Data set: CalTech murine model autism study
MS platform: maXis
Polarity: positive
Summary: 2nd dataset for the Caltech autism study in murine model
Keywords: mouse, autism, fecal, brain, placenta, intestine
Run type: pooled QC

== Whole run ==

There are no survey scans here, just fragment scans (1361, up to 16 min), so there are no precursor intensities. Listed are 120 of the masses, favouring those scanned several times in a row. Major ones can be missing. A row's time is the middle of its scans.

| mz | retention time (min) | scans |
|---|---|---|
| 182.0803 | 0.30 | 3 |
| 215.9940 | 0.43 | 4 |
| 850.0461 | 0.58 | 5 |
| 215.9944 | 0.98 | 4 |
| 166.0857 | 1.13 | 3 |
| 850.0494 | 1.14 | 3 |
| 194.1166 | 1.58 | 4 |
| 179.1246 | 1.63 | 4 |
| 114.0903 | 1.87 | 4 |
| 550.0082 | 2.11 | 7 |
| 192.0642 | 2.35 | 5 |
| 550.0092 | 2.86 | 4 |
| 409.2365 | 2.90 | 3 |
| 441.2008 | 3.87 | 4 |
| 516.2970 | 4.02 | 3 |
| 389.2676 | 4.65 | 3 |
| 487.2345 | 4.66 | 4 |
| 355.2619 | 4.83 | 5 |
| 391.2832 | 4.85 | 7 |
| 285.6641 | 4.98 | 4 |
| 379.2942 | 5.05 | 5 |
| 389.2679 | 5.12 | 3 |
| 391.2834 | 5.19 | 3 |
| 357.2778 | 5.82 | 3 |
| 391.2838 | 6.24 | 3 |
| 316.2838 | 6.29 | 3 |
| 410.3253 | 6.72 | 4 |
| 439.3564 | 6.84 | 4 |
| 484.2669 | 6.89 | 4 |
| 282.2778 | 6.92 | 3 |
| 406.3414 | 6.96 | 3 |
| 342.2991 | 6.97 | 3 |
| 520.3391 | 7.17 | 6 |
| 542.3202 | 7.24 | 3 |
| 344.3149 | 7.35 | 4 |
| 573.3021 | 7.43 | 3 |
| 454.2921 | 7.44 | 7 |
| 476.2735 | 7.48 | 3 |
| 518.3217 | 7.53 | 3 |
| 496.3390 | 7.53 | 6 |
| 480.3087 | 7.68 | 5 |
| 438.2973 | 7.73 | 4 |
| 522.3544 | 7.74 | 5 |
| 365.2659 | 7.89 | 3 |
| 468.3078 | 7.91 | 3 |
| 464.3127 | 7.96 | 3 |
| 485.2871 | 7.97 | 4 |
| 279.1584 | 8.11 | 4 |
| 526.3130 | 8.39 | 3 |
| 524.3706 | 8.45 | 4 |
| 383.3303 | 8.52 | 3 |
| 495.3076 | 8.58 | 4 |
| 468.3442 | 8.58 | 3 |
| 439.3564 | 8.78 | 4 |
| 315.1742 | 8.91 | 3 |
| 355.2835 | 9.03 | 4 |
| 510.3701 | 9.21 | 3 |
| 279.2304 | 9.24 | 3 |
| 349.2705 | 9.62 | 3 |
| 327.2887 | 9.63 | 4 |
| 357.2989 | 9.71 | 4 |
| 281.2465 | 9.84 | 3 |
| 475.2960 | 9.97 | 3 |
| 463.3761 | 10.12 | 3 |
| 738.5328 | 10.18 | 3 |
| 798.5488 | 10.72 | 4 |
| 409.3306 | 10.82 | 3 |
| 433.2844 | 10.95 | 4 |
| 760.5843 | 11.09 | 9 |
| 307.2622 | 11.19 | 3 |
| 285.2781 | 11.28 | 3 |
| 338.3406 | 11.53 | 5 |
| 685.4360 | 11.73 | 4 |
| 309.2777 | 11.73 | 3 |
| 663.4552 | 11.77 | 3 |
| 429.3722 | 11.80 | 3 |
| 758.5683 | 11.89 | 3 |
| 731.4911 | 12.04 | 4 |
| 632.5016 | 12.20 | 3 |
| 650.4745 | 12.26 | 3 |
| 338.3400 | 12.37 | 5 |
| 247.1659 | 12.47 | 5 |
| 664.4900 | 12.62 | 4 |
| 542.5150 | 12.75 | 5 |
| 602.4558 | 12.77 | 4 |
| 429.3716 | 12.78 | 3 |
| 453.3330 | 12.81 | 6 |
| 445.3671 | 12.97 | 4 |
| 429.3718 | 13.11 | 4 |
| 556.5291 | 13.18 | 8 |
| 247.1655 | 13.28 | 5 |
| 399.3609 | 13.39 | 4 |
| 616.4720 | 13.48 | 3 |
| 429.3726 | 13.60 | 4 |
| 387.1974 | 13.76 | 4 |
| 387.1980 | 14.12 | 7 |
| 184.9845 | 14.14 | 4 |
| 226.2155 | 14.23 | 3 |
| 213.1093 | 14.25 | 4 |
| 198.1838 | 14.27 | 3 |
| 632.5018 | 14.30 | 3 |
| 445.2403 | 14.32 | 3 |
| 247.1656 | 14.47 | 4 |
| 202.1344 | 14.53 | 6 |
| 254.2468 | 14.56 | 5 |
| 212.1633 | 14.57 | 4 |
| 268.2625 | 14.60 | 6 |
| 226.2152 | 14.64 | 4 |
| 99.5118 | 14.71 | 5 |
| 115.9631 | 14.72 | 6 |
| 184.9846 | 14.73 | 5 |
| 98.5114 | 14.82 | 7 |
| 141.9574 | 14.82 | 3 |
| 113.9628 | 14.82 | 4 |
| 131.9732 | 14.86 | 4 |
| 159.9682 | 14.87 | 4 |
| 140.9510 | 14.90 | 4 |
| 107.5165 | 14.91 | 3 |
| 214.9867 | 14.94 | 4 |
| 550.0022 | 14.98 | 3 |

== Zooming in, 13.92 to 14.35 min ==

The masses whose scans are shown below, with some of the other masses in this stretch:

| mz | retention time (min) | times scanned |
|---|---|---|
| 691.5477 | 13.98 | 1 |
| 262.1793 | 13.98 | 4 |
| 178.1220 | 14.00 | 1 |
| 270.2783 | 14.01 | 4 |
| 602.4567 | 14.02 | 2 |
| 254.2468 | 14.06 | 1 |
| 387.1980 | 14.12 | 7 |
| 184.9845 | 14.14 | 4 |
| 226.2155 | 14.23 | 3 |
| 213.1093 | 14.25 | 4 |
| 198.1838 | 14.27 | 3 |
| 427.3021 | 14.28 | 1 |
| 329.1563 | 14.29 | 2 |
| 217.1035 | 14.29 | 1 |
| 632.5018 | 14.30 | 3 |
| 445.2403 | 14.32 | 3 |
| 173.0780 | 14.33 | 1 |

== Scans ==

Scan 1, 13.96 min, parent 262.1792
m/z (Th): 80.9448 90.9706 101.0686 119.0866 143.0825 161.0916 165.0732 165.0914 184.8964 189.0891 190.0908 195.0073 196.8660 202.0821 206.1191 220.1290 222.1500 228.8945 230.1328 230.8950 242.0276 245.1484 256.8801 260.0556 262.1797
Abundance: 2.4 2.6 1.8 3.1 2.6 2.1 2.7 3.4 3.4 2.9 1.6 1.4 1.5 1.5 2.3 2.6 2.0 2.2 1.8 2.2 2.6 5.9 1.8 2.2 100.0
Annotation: Ion formula probably C16H24NO2+.

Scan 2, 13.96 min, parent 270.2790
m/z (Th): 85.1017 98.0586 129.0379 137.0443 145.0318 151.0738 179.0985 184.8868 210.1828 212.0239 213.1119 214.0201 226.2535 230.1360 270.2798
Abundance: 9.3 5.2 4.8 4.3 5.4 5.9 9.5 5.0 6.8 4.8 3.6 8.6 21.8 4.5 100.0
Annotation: Ion formula probably C17H36NO+.

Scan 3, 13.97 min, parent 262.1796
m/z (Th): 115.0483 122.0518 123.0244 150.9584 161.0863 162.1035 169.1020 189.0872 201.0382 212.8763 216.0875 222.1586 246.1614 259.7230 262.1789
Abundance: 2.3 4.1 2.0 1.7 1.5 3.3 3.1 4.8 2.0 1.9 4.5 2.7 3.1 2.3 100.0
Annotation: Ion formula probably C16H24NO2+. This scan alone may not settle the call.

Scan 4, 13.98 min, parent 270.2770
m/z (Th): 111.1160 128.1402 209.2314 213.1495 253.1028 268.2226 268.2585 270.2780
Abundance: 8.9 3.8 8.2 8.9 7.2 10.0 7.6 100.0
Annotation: Ion formula probably C17H36NO+. This scan alone may not settle the call.

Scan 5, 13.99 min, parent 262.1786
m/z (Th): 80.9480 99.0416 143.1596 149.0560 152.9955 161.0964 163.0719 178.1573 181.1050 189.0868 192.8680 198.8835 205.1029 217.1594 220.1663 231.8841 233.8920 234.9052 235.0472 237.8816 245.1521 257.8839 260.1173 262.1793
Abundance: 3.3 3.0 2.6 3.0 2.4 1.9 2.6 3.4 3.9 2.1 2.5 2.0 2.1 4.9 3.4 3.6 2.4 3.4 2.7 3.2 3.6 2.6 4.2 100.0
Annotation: Ion formula probably C16H24NO2+. This scan alone may not settle the call.

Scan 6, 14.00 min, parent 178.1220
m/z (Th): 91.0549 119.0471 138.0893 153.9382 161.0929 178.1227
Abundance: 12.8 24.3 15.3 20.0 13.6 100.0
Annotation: Composition C11H16NO+; not identified further.

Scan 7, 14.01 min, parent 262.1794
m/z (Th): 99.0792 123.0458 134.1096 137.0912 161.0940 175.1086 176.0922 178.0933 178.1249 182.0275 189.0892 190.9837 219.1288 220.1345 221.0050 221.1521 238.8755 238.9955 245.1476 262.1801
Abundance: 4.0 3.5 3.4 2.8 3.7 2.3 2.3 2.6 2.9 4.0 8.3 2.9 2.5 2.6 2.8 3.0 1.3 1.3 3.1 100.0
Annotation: Ion formula probably C16H24NO2+.

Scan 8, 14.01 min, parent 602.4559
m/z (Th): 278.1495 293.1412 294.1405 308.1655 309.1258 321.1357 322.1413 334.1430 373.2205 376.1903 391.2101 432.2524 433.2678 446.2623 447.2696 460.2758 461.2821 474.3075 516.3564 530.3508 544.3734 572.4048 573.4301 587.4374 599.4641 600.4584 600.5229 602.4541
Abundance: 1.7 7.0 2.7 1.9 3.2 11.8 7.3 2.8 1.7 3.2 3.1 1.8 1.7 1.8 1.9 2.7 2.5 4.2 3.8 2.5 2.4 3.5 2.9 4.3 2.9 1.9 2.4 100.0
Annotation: Tentative formulas, best first: C40H60NO3+, score 0.30. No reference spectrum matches.

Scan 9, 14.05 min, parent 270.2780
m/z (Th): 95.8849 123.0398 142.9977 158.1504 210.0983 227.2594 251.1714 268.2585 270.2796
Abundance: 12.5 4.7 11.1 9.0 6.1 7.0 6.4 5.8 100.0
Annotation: Ion formula probably C17H36NO+. This scan alone may not settle the call.

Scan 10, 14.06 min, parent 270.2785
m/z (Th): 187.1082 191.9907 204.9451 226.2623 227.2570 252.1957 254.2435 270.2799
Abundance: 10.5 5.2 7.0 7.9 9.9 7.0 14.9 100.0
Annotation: Ion formula probably C17H36NO+. This scan alone may not settle the call.

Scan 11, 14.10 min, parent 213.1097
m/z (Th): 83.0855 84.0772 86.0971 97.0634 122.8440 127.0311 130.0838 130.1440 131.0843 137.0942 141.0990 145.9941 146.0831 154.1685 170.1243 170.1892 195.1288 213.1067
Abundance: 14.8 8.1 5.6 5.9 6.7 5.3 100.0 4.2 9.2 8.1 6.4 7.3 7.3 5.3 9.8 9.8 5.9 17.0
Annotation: By mass alone: 83.0855 C6H11+. No formula scored well. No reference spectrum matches.

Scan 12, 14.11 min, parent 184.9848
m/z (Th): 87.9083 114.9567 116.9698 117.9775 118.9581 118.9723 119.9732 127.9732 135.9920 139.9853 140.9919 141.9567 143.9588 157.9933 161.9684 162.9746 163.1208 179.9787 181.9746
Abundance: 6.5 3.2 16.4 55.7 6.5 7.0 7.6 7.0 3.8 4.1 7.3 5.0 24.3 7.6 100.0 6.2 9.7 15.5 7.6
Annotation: Likely inorganic or metal-containing ion.

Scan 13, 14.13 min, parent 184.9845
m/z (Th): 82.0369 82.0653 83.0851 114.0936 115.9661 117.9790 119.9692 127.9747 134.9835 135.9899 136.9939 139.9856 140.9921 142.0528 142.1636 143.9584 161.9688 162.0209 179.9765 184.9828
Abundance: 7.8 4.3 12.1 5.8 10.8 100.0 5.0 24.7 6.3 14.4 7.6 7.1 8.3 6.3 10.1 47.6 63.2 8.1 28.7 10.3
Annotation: Likely inorganic or metal-containing ion.

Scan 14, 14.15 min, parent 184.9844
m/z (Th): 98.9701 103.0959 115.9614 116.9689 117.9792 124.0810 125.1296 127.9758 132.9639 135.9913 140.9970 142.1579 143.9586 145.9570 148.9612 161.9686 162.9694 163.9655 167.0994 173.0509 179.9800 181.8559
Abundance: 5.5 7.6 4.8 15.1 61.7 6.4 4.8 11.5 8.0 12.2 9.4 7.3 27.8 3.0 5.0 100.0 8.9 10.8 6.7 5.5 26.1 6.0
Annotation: Likely inorganic or metal-containing ion.

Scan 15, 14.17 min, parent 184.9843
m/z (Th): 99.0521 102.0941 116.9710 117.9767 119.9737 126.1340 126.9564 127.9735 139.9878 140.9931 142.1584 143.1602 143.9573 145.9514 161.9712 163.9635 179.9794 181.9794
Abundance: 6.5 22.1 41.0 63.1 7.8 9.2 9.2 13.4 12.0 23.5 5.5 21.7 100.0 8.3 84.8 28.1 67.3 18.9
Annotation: Likely inorganic or metal-containing ion.

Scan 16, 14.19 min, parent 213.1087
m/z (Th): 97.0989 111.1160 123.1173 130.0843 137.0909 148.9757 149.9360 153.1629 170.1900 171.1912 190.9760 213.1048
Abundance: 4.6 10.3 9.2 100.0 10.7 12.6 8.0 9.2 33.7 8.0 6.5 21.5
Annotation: By mass alone: 111.1160 C8H15+. No formula scored well. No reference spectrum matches.

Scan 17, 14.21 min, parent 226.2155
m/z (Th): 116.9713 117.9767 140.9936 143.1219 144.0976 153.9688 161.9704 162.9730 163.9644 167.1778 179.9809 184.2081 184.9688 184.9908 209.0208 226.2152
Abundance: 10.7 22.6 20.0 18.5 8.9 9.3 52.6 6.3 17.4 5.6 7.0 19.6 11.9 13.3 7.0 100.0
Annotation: Ion formula probably C14H28NO+. This scan alone may not settle the call. Much of the strong signal is not assigned to this ion.

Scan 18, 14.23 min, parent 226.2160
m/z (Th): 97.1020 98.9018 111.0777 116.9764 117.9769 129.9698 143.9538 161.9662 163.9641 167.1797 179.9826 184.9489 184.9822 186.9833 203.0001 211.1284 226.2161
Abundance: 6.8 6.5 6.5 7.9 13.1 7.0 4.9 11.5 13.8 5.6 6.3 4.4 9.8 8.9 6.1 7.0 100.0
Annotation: Ion formula probably C14H28NO+. This scan alone may not settle the call.

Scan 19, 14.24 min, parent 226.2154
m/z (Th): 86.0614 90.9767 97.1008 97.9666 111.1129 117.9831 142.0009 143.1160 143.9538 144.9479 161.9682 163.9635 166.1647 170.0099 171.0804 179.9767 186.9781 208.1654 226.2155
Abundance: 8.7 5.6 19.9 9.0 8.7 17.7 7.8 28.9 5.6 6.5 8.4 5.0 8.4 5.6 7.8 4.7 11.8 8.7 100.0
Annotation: Ion formula probably C14H28NO+. This scan alone may not settle the call.

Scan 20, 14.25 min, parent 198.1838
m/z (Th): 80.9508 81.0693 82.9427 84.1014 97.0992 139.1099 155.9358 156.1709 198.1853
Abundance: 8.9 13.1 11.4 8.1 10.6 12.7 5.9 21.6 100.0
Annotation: Ion formula probably C12H24NO+. This scan alone may not settle the call.

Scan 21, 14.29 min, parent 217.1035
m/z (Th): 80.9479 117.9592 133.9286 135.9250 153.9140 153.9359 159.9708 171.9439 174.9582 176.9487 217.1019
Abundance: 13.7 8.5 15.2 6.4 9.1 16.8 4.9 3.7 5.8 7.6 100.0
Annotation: Likely inorganic or metal-containing ion. This scan alone may not settle the call.

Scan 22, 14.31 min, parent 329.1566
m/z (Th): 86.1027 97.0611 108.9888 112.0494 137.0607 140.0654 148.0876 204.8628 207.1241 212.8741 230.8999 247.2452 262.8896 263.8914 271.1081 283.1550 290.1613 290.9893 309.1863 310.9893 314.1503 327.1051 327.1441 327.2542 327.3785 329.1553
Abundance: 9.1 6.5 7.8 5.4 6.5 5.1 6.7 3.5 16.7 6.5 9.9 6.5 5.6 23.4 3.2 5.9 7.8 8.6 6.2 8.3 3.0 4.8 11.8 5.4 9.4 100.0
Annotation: By mass alone: 137.0607 C8H9O2+, 112.0494 C4H6N3O+. No formula scored well. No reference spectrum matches.

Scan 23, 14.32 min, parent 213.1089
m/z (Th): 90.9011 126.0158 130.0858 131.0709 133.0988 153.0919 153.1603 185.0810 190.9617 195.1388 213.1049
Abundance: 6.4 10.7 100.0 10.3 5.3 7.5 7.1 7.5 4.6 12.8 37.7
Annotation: Tentative formulas, best first: C6H17N2O6+, score 0.09. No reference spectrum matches.

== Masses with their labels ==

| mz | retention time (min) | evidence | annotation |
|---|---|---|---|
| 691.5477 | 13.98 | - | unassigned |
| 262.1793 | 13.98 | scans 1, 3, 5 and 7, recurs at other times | tentatively C16H24NO2+ (perhaps background, or a peak's tail) |
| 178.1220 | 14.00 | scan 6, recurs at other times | probably C11H16NO+ (perhaps background, or a peak's tail) |
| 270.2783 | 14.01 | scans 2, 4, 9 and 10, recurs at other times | tentatively C17H36NO+ (perhaps background, or a peak's tail) |
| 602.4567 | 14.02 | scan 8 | unassigned |
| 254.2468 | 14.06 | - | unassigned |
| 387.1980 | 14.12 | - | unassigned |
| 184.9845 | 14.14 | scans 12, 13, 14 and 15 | probably an inorganic or metal-containing ion |
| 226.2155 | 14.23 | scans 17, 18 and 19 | tentatively C14H28NO+ (the spectrum may be mixed) |
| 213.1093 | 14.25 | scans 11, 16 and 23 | unassigned |
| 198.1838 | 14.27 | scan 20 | tentatively C12H24NO+ |
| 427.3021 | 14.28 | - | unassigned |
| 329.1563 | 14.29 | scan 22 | unassigned |
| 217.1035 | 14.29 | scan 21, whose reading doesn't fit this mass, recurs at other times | unassigned (perhaps background, or a peak's tail) |
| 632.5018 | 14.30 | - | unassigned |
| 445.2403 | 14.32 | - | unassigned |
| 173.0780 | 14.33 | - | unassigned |